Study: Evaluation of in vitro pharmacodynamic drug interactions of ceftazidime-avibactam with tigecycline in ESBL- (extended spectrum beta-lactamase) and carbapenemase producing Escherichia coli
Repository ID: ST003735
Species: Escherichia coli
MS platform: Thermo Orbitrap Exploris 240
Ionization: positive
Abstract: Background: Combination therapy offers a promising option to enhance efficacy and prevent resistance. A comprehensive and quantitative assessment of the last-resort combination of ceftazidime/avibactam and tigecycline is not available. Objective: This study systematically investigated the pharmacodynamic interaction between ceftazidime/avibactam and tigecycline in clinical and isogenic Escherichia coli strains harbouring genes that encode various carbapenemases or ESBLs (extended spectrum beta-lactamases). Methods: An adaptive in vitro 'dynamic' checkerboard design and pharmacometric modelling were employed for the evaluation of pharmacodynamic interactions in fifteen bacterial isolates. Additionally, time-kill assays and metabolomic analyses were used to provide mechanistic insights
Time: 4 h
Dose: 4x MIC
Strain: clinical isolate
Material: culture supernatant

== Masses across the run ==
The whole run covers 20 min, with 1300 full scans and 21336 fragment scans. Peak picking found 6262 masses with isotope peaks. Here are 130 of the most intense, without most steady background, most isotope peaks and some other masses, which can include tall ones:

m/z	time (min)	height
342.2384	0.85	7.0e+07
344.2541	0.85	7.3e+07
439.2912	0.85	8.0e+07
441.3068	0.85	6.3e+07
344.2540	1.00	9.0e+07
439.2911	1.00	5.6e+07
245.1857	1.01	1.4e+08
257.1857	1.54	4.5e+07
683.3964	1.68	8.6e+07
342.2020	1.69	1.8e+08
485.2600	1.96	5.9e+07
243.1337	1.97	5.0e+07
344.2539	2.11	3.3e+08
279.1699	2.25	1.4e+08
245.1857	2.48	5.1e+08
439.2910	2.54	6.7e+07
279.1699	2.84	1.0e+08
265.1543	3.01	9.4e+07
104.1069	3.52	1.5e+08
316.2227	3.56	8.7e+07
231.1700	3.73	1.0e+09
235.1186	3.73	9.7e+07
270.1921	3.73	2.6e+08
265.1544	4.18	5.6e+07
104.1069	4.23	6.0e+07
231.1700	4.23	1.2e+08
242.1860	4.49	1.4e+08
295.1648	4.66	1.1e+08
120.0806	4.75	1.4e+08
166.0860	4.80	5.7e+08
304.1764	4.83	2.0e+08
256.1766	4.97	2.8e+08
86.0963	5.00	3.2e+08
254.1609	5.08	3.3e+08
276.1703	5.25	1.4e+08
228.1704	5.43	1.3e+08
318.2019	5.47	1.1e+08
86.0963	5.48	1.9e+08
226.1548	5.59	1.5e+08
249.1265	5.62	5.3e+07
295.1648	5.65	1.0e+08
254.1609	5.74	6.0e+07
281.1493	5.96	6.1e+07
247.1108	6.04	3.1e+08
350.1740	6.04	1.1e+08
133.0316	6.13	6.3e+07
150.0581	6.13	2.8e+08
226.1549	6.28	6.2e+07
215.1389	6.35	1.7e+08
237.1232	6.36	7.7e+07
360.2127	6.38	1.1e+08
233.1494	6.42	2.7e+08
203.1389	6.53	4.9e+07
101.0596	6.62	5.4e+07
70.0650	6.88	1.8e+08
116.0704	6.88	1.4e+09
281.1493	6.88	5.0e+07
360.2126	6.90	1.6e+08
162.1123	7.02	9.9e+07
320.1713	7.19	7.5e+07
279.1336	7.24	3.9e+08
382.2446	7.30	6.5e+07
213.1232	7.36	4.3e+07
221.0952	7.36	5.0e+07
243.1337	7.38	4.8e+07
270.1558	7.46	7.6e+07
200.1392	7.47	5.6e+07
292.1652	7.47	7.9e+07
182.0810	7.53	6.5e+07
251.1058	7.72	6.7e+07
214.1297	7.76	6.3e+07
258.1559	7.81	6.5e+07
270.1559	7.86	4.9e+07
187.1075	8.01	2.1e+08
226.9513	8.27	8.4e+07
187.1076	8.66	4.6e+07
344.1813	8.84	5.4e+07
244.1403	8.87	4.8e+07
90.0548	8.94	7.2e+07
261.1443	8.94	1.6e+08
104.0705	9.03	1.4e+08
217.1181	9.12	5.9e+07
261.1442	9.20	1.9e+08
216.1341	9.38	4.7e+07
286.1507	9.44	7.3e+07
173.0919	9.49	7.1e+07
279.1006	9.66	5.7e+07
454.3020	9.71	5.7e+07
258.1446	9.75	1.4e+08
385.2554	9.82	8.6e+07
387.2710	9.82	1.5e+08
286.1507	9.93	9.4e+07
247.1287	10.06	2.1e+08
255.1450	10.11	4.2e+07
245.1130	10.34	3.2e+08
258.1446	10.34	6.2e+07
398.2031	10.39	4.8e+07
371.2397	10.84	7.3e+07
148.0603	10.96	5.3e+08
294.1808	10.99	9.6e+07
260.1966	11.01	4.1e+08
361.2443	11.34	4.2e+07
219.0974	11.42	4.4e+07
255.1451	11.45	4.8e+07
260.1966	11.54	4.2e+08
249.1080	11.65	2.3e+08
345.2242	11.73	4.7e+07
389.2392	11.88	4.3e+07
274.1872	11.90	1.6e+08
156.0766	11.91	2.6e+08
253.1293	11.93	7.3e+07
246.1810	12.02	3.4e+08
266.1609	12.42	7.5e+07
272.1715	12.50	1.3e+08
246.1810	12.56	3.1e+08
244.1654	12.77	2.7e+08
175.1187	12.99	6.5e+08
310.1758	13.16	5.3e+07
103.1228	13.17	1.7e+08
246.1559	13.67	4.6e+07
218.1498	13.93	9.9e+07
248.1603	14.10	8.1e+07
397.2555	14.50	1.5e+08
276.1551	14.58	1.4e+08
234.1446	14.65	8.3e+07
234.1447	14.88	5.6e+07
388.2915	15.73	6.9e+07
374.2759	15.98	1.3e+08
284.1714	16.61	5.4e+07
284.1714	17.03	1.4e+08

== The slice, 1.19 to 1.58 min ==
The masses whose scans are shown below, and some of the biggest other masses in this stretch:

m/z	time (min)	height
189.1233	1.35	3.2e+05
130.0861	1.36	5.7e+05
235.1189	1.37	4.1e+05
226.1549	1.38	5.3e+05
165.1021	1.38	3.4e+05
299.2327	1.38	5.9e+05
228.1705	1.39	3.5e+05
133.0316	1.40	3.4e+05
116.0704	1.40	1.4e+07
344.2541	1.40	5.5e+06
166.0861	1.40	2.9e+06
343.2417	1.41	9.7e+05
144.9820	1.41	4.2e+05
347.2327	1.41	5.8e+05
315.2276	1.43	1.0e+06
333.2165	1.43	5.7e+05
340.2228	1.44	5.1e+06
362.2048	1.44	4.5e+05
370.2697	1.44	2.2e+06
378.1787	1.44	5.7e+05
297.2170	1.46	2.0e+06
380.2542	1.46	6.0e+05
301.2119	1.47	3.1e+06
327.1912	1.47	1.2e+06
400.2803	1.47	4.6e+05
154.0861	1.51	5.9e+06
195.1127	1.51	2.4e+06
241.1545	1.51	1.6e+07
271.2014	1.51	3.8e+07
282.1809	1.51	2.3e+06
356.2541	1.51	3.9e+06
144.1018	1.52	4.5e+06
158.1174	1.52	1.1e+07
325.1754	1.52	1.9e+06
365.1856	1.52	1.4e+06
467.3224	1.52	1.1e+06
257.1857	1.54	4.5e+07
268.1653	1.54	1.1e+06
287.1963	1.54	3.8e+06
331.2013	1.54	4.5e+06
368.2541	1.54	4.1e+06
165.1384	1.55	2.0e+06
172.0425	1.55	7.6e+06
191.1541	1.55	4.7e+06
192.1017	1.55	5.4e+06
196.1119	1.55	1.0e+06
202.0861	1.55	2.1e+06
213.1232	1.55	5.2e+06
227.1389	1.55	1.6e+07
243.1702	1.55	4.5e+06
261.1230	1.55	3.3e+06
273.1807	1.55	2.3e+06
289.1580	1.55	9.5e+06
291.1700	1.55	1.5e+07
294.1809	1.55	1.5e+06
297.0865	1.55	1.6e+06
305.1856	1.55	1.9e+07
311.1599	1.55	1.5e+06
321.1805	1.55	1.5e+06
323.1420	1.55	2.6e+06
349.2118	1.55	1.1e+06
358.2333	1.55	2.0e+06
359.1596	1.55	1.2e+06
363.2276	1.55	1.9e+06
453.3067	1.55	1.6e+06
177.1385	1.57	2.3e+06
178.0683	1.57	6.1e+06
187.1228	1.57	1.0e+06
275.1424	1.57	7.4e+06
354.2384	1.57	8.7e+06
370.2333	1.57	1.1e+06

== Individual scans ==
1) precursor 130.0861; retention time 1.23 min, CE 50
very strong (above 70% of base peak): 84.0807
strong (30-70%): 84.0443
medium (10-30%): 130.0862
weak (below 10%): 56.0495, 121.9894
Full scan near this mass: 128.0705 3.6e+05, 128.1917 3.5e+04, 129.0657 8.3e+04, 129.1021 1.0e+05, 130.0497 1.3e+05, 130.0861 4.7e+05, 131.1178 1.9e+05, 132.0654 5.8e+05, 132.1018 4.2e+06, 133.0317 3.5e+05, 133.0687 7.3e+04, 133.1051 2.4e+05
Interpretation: Likely formula C6H11NO2 ([M+H]+, ion C6H12NO2+). Class: Carboxylic acids and derivatives.
Annotated peaks: 56.0495 C3H6N+; 84.0443 C4H6NO+; 84.0807 C5H10N+; 130.0862 C6H12NO2+ precursor
Candidates for C6H11NO2 [M+H]+, with the chance of each: Pipecolic acid, O=C(O)C1CCCCN1 35%; not listed 65%

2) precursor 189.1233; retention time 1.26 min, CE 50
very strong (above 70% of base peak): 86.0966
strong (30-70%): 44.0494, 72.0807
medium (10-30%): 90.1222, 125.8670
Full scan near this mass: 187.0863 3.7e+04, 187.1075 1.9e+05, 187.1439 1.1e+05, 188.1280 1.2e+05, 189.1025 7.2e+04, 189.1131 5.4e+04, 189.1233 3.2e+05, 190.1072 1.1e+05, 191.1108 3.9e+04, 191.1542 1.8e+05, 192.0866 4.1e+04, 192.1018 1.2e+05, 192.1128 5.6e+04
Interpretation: Likely formula C8H16N2O3 ([M+H]+, ion C8H17N2O3+). Class: Carboxylic acids and derivatives.
Annotated peaks: 44.0494 C2H6N+; 72.0807 C4H10N+; 86.0966 C5H12N+

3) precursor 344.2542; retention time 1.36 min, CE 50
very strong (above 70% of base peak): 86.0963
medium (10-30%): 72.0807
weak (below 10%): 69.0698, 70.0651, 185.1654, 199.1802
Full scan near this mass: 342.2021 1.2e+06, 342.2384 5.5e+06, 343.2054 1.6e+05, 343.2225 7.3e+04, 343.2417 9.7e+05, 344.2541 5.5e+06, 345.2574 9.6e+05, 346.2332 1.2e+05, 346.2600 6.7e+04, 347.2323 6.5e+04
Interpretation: Likely formula C17H33N3O4 ([M+H]+, ion C17H34N3O4+).
Annotated peaks: 69.0698 C5H9+; 72.0807 C4H10N+; 86.0963 C5H12N+; 185.1654 C10H21N2O+; 199.1802 C11H23N2O+
Candidates for C17H33N3O4 [M+H]+, with the chance of each: Ile-Ile-Val, CCC(C)C(N)C(=O)NC(C(=O)NC(C(=O)O)C(C)C)C(C)CC 18%; Leu-Ile-Val, CCC(C)C(NC(=O)C(N)CC(C)C)C(=O)NC(C(=O)O)C(C)C 7%; Ile-Leu-Val, CCC(C)C(N)C(=O)NC(CC(C)C)C(=O)NC(C(=O)O)C(C)C 7%; Leu-Leu-Val, CC(C)CC(N)C(=O)NC(CC(C)C)C(=O)NC(C(=O)O)C(C)C 5%; not listed 63%

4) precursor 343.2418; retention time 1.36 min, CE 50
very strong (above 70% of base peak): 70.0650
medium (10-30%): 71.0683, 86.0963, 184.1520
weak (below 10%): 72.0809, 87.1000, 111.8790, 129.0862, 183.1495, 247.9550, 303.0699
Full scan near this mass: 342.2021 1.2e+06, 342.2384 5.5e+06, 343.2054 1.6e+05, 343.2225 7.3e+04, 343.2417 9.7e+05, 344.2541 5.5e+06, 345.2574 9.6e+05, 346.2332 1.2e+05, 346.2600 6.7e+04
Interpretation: Tentatively diprotin A, CCC(C)C(N)C(=O)N1CCCC1C(=O)NC(C(=O)O)C(C)CC or a related isomer (C17H31N3O4, [M+H]+). Class: Carboxylic acids and derivatives. The selected precursor is its M+1 isotope peak.

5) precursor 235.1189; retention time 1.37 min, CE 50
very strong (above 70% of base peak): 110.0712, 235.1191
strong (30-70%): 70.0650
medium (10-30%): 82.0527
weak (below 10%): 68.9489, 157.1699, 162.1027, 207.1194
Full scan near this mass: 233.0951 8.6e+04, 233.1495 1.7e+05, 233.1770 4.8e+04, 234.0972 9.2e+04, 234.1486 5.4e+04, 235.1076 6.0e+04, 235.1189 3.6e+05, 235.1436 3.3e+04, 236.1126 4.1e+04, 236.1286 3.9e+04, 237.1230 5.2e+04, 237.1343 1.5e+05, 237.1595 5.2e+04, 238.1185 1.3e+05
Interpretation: Cyclo(his-pro), C11H14N4O2, [M+H]+, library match (level 2). SMILES O=C1NC(Cc2cnc[nH]2)C(=O)N2CCCC12. Compound class: Carboxylic acids and derivatives.
Annotated peaks: 70.0650 C4H8N+; 110.0712 C5H8N3+; 162.1027 C9H12N3+; 235.1191 C11H15N4O2+ precursor

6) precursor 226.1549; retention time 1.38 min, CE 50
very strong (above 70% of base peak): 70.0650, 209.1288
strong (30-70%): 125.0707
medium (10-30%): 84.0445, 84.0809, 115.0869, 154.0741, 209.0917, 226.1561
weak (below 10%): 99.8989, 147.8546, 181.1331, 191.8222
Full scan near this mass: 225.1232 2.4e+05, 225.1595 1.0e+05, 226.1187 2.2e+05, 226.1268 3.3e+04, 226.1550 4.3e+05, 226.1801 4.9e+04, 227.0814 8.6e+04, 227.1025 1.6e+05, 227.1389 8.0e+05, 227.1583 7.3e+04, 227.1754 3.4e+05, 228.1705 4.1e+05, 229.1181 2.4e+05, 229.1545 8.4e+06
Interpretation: Likely formula C11H19N3O2 ([M+H]+, ion C11H20N3O2+). Class: Carboxylic acids and derivatives.
Annotated peaks: 70.0650 C4H8N+; 84.0445 C4H6NO+; 84.0809 C5H10N+; 115.0869 C5H11N2O+; 125.0707 C6H9N2O+; 154.0741 C7H10N2O2+•; 181.1331 C10H17N2O+; 209.1288 C11H17N2O2+; 226.1561 C11H20N3O2+ precursor

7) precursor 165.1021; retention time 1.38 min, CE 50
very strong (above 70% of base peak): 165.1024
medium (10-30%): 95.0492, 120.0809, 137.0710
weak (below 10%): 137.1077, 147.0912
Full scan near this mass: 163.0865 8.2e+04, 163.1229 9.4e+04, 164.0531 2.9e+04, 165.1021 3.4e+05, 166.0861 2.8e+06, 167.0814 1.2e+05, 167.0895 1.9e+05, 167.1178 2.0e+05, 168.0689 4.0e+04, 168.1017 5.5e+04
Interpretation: Likely formula C9H12N2O ([M+H]+, ion C9H13N2O+).
Annotated peaks: 95.0492 C6H7O+; 120.0809 C8H10N+; 137.0710 C7H9N2O+; 137.1077 C8H13N2+; 147.0912 C9H11N2+; 165.1024 C9H13N2O+ precursor

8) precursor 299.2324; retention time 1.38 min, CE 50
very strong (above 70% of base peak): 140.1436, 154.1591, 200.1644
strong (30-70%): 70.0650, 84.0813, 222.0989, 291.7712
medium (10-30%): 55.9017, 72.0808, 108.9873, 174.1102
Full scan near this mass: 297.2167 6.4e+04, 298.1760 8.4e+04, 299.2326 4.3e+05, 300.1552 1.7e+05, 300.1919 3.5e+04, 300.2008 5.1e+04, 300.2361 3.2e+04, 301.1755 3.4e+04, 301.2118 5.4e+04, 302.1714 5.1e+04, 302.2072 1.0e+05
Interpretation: Ion formula C16H31N2O3+; adduct and structure open. Class: Carboxylic acids and derivatives.
Annotated peaks: 70.0650 C4H8N+; 72.0808 C4H10N+; 84.0813 C5H10N+; 140.1436 C9H18N+; 154.1591 C10H20N+; 200.1644 C11H22NO2+

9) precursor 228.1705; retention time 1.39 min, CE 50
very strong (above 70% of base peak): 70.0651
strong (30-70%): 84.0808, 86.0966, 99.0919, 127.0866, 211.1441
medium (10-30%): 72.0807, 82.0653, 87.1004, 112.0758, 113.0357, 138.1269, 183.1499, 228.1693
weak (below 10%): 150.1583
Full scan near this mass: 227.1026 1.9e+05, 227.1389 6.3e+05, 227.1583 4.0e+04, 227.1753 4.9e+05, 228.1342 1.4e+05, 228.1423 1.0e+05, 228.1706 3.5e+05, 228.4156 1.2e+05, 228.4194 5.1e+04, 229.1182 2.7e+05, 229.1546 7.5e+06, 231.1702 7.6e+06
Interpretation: Ion formula C11H22N3O2+; adduct and structure open.
Annotated peaks: 70.0651 C4H8N+; 72.0807 C4H10N+; 82.0653 C5H8N+; 84.0808 C5H10N+; 86.0966 C5H12N+; 99.0919 C5H11N2+; 112.0758 C6H10NO+; 127.0866 C6H11N2O+; 138.1269 C9H16N+; 183.1499 C10H19N2O+; 211.1441 C11H19N2O2+; 228.1693 C11H22N3O2+ precursor
Candidates for C11H21N3O2 [M+H]+, with the chance of each: CC(C)CC1NC(=O)C(CCCN)NC1=O (in silico) 7%; 3-(4-aminobutyl)-6-propan-2-ylpiperazine-2,5-dione, CC(C)C1NC(=O)C(CCCCN)NC1=O (in silico) 4%; not listed 89%

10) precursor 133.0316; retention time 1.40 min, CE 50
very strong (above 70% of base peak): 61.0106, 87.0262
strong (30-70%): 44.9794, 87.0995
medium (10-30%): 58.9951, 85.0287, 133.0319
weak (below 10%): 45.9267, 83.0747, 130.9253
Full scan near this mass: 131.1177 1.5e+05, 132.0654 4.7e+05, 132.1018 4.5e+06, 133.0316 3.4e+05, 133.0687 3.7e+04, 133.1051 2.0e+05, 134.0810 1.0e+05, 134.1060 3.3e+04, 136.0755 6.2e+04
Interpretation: Likely formula C5H8O2S ([M+H]+, ion C5H9O2S+).
Annotated peaks: 44.9794 CHS+; 58.9951 C2H3S+; 61.0106 C2H5S+; 85.0287 C4H5O2+; 87.0262 C4H7S+; 133.0319 C5H9O2S+ precursor
Candidates for C5H8O2S [M+H]+, with the chance of each: 3-methylsulfanyloxolan-2-one, CSC1CCOC1=O 19%; not listed 81%

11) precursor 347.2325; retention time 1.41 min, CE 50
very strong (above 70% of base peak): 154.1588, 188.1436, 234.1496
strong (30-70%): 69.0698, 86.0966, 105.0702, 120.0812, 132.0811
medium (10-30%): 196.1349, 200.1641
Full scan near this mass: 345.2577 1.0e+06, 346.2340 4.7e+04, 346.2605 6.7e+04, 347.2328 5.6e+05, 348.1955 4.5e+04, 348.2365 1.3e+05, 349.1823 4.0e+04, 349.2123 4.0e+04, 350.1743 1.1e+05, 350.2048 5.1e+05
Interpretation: Ion formula C20H31N2O3+; adduct and structure open. Class: Carboxylic acids and derivatives.
Annotated peaks: 69.0698 C5H9+; 86.0966 C5H12N+; 105.0702 C8H9+; 120.0812 C8H10N+; 132.0811 C9H10N+; 154.1588 C10H20N+; 188.1436 C13H18N+; 200.1641 C11H22NO2+; 234.1496 C14H20NO2+

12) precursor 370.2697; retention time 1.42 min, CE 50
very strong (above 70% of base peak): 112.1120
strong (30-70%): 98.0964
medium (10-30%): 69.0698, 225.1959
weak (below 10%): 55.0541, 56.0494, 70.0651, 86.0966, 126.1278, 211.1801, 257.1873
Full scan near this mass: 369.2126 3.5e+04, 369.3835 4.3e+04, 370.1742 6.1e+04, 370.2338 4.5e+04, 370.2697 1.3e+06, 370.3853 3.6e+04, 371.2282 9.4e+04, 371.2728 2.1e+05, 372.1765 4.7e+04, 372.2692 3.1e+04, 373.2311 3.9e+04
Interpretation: Likely formula C19H35N3O4 ([M+H]+, ion C19H36N3O4+).
Annotated peaks: 56.0494 C3H6N+; 69.0698 C5H9+; 70.0651 C4H8N+; 86.0966 C5H12N+; 98.0964 C6H12N+; 112.1120 C7H14N+; 126.1278 C8H16N+; 211.1801 C12H23N2O+; 225.1959 C13H25N2O+

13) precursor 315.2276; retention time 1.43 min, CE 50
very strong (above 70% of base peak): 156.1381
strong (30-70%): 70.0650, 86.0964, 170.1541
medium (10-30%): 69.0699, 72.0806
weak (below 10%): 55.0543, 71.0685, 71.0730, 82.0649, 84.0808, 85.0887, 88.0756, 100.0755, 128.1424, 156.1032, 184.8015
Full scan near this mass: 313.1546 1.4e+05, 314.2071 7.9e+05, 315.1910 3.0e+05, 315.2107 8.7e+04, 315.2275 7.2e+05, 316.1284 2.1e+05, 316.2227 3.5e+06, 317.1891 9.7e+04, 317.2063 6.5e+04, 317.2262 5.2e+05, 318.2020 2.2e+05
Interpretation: Likely formula C16H30N2O4 ([M+H]+, ion C16H31N2O4+). Class: Carboxylic acids and derivatives.
Annotated peaks: 55.0543 C4H7+; 69.0699 C5H9+; 70.0650 C4H8N+; 72.0806 C4H10N+; 82.0649 C5H8N+; 84.0808 C5H10N+; 86.0964 C5H12N+; 88.0756 C4H10NO+; 100.0755 C5H10NO+; 156.1381 C9H18NO+; 170.1541 C10H20NO+

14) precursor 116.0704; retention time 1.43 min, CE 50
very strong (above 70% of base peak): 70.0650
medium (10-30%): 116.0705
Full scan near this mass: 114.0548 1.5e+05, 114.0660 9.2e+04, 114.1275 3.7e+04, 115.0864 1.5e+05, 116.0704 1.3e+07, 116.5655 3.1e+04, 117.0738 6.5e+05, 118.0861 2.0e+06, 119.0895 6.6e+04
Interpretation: [M+H]+ of C5H9NO2: Proline, O=C(O)C1CCCN1. Class: Carboxylic acids and derivatives. A better scan would help confirm this.
Annotated peaks: 70.0650 C4H8N+ pyrrolinium (proline/pyrrolidine immonium); 116.0705 C5H10NO2+ precursor
Candidates for C5H9NO2 [M+H]+, with the chance of each: Proline, O=C(O)C1CCCN1 90%; not listed 10%

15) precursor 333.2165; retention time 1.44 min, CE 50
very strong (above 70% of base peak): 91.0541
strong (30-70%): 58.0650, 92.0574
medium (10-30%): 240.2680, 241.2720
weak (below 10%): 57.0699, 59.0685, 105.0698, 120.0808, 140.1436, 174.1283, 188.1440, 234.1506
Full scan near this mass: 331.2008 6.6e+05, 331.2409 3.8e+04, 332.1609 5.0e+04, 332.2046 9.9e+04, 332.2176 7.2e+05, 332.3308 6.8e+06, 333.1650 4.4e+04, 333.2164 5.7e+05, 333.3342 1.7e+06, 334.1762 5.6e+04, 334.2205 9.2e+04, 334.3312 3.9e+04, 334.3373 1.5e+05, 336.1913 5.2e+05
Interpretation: Best ion formula, uncertain: C19H29N2O3+. The spectrum may be mixed.
Annotated peaks: 58.0650 C3H8N+; 91.0541 C7H7+; 105.0698 C8H9+; 140.1436 C9H18N+; 188.1440 C13H18N+

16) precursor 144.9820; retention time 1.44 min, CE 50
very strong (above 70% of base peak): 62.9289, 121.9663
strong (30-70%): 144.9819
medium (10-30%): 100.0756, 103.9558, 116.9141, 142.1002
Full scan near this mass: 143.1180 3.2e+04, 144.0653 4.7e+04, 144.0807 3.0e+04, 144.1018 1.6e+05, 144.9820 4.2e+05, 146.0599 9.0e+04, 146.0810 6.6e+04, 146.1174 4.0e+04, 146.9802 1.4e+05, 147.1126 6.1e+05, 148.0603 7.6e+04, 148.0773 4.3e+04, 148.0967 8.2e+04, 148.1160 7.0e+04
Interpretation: Reads as inorganic or metal-containing ion. A better scan would help confirm this.

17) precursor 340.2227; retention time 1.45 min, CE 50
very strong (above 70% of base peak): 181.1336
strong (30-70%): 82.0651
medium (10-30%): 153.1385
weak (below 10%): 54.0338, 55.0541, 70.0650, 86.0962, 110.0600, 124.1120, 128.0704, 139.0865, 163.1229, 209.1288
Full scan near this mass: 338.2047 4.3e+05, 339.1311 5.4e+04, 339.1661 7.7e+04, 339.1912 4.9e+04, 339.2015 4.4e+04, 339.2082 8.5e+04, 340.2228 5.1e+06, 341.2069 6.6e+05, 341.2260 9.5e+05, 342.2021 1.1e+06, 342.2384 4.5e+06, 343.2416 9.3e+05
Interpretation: Best ion formula, uncertain: C17H30N3O4+. Class: Carboxylic acids and derivatives.
Annotated peaks: 54.0338 C3H4N+; 82.0651 C5H8N+; 124.1120 C8H14N+; 139.0865 C7H11N2O+; 153.1385 C9H17N2+; 163.1229 C10H15N2+; 181.1336 C10H17N2O+

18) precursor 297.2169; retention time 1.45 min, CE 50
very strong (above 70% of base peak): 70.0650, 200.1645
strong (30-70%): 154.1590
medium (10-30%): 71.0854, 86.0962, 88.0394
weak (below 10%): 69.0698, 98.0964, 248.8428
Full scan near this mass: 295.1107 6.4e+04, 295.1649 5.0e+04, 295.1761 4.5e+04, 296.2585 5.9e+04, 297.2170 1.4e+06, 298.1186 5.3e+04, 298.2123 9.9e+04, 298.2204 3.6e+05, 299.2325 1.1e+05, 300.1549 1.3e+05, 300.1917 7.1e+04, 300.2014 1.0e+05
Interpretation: Ion formula C16H29N2O3+; adduct and structure open. Class: Carboxylic acids and derivatives.
Annotated peaks: 69.0698 C5H9+; 70.0650 C4H8N+; 71.0854 C5H11+; 86.0962 C5H12N+; 88.0394 C3H6NO2+; 98.0964 C6H12N+; 154.1590 C10H20N+; 200.1645 C11H22NO2+

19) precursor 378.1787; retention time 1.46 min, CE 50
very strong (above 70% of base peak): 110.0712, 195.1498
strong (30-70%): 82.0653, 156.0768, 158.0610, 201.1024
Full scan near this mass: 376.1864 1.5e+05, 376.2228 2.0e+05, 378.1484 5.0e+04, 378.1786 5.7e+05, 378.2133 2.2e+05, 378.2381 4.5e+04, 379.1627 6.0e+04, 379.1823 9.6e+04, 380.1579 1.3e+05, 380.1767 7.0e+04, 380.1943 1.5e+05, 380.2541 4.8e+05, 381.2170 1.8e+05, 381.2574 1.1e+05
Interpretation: Comes out with scan 17, and the two masses fit one molecule, C17H29N3O4, as [M+H]+ there and [M+K]+ here. The ion is then C17H29KN3O4+.
Annotated peaks: 82.0653 C5H8N+; 110.0712 C5H8N3+; 156.0768 C6H10N3O2+; 195.1498 C11H19N2O+; 201.1024 C12H13N2O+

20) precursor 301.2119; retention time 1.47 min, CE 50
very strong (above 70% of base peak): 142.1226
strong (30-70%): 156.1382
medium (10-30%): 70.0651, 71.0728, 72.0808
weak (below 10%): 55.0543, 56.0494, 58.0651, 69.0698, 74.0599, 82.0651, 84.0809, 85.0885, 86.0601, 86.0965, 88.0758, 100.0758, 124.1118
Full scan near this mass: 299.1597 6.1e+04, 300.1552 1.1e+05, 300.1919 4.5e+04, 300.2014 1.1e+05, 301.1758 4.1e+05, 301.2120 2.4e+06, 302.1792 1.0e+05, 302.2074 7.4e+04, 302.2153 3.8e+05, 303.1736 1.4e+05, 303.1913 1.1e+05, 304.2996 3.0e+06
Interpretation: Likely formula C15H28N2O4 ([M+H]+, ion C15H29N2O4+). Class: Carboxylic acids and derivatives.
Annotated peaks: 55.0543 C4H7+; 69.0698 C5H9+; 70.0651 C4H8N+; 72.0808 C4H10N+; 74.0599 C3H8NO+; 82.0651 C5H8N+; 86.0601 C4H8NO+; 86.0965 C5H12N+; 88.0758 C4H10NO+; 100.0758 C5H10NO+; 124.1118 C8H14N+; 142.1226 C8H16NO+; 156.1382 C9H18NO+

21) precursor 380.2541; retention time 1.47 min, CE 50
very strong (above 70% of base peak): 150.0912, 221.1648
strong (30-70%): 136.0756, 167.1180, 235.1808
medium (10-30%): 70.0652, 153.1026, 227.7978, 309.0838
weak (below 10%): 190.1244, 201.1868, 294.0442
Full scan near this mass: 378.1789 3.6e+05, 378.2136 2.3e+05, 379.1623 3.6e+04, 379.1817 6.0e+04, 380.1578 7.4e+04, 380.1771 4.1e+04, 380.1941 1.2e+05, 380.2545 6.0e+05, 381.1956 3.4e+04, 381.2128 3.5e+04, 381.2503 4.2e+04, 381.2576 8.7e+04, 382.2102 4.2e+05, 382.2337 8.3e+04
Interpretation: Best ion formula, uncertain: C20H34N3O4+.
Annotated peaks: 70.0652 C4H8N+; 136.0756 C8H10NO+; 150.0912 C9H12NO+; 153.1026 C8H13N2O+; 167.1180 C9H15N2O+; 221.1648 C13H21N2O+; 235.1808 C14H23N2O+

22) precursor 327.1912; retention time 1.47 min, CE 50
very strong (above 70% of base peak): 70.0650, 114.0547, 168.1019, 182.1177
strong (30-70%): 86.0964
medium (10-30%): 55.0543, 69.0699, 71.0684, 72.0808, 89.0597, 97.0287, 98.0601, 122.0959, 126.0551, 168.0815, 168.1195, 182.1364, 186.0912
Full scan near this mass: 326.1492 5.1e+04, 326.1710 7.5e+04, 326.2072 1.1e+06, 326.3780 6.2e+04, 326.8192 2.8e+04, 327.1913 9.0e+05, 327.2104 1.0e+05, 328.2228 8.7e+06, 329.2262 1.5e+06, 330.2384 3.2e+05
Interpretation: Best ion formula, uncertain: C16H27N2O5+.
Annotated peaks: 55.0543 C4H7+; 69.0699 C5H9+; 70.0650 C4H8N+; 72.0808 C4H10N+; 86.0964 C5H12N+; 89.0597 C4H9O2+; 97.0287 C5H5O2+; 98.0601 C5H8NO+; 114.0547 C5H8NO2+; 122.0959 C8H12N+; 126.0551 C6H8NO2+; 168.0815 C12H10N+; 168.1019 C9H14NO2+; 182.1177 C10H16NO2+

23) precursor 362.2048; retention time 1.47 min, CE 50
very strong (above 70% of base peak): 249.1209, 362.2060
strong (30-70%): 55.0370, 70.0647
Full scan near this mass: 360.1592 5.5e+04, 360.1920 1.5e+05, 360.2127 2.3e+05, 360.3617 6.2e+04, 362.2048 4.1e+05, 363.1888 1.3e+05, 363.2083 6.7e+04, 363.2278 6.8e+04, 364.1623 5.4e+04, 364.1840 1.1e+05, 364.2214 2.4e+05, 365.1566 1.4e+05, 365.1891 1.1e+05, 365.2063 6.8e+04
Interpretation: Comes out with scan 19, and the two masses fit one molecule, C17H29N3O4, as [M+K]+ there and [M+Na]+ here. That would make the ion C17H29N3NaO4+.
Annotated peaks: 70.0647 C4H8N+; 249.1209 C11H18N2NaO3+; 362.2060 C17H29N3NaO4+ precursor

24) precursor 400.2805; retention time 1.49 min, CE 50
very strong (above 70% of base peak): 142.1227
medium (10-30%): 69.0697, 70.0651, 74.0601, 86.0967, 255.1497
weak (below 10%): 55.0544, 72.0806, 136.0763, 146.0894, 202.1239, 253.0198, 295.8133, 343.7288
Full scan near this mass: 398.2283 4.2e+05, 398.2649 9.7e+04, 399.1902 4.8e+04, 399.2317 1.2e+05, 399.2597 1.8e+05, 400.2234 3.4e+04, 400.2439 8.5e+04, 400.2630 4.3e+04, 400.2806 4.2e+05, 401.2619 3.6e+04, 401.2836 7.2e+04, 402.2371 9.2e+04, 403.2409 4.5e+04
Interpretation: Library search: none. Ranked ion formulas (unconfirmed): C20H38N3O5+ 0.70. Top candidate: [M+H]+ of C20H37N3O5. Under C20H38N3O5+: assigned ions: 142.1227 C8H16NO+, 136.0763 C8H10NO+, 86.0967 C5H12N+, 74.0601 C3H8NO+, 72.0806 C4H10N+, 70.0651 C4H8N+, 69.0697 C5H9+, 55.0544 C4H7+.

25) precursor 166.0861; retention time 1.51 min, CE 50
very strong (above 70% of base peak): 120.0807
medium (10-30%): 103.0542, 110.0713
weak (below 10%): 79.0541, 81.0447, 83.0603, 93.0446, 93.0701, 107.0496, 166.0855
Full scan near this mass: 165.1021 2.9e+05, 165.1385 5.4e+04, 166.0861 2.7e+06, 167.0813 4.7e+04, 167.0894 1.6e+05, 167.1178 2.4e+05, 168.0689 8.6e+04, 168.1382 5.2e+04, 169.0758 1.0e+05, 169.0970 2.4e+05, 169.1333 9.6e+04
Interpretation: Level 2: Phenylalanine | C9H11NO2 | [M+H]+ | NC(Cc1ccccc1)C(=O)O Regioisomers cannot be ruled out by MS2. Belongs to Carboxylic acids and derivatives.
Annotated peaks: 79.0541 C6H7+; 93.0701 C7H9+; 103.0542 C8H7+; 107.0496 C7H7O+; 120.0807 C8H10N+; 166.0855 C9H12NO2+ precursor

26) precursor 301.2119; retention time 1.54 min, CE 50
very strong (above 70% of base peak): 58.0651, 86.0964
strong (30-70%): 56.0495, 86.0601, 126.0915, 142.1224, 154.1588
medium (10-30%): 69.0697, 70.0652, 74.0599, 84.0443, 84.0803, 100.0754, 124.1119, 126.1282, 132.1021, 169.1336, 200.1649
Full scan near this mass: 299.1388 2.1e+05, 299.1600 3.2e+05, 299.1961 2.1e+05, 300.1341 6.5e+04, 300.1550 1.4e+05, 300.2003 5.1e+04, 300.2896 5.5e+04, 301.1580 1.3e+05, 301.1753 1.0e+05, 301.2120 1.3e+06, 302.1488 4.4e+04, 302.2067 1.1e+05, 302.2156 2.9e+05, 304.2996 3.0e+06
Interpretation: Likely formula C15H28N2O4 ([M+H]+, ion C15H29N2O4+). Class: Carboxylic acids and derivatives.
Annotated peaks: 56.0495 C3H6N+; 58.0651 C3H8N+; 69.0697 C5H9+; 70.0652 C4H8N+; 74.0599 C3H8NO+; 84.0443 C4H6NO+; 84.0803 C5H10N+; 86.0601 C4H8NO+; 86.0964 C5H12N+; 100.0754 C5H10NO+; 124.1119 C8H14N+; 126.0915 C7H12NO+; 126.1282 C8H16N+; 132.1021 C6H14NO2+; 142.1224 C8H16NO+; 154.1588 C10H20N+; 169.1336 C9H17N2O+; 200.1649 C11H22NO2+

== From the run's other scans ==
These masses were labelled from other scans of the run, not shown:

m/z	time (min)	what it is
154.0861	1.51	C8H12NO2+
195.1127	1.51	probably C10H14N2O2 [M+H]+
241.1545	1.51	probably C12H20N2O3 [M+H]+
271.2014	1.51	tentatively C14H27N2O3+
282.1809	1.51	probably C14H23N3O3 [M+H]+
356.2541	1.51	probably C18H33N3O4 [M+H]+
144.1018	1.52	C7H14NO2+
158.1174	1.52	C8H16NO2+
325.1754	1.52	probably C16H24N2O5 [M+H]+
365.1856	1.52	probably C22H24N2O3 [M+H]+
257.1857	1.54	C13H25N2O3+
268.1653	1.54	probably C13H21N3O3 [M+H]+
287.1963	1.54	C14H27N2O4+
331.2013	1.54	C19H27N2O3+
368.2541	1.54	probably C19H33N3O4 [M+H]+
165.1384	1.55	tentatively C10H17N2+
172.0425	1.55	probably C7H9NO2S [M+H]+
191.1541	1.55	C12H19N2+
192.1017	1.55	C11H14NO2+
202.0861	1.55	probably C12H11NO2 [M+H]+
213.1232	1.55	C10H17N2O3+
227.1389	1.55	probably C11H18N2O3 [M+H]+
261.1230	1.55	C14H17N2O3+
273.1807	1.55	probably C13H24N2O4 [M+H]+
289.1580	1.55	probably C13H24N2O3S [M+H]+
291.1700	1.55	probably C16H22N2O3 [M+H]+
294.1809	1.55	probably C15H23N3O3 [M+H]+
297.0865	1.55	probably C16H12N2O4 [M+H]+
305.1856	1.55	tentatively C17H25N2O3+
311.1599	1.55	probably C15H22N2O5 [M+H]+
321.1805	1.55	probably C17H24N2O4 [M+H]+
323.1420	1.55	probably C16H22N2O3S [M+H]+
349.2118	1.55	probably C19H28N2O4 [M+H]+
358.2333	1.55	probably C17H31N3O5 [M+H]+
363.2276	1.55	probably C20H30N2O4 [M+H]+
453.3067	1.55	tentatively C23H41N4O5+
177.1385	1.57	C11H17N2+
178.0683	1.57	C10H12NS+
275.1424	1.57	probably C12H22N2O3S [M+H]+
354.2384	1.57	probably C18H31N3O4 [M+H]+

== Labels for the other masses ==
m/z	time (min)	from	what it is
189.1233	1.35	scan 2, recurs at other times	probably C8H16N2O3 [M+H]+ (perhaps background, or a peak's tail)
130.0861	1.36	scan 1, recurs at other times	probably C6H11NO2 [M+H]+ (perhaps background, or a peak's tail)
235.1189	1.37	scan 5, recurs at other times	putatively Cyclo(his-pro), C11H14N4O2 [M+H]+ (perhaps background, or a peak's tail)
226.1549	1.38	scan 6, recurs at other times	probably C11H19N3O2 [M+H]+ (perhaps background, or a peak's tail)
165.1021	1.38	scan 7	probably C9H12N2O [M+H]+
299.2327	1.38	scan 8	C16H31N2O3+
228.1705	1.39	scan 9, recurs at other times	C11H22N3O2+ (perhaps background, or a peak's tail)
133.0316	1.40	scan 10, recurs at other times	probably C5H8O2S [M+H]+ (perhaps background, or a peak's tail)
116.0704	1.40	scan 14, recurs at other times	likely Proline, C5H9NO2 [M+H]+ (perhaps background, or a peak's tail)
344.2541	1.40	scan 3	probably C17H33N3O4 [M+H]+
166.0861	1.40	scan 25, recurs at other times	putatively Phenylalanine, C9H11NO2 [M+H]+ (perhaps background, or a peak's tail)
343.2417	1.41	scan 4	perhaps an isotope peak of C17H32N3O4+
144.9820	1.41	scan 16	probably an inorganic or metal-containing ion
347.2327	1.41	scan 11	C20H31N2O3+
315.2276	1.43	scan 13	probably C16H30N2O4 [M+H]+
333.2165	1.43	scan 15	tentatively C19H29N2O3+ (the spectrum may be mixed)
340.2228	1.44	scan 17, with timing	probably [M+H]+ of the molecule that gives 378.1787 (C17H29N3O4)
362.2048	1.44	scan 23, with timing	probably [M+Na]+ of the molecule that gives 378.1787 (C17H29N3O4)
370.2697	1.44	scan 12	probably C19H35N3O4 [M+H]+
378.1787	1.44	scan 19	probably C17H29N3O4 [M+K]+
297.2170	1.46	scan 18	C16H29N2O3+
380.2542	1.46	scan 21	tentatively C20H34N3O4+
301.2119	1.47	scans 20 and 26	probably C15H28N2O4 [M+H]+
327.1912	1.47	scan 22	tentatively C16H27N2O5+
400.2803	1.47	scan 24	not assigned
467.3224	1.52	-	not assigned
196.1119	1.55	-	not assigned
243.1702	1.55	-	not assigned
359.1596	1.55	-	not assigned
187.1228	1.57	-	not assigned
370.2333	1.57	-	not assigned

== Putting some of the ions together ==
- At 1.44 min, 3 masses probably come from one molecule, C17H29N3O4: 378.1787 [M+K]+, 340.2228 [M+H]+ and 362.2048 [M+Na]+.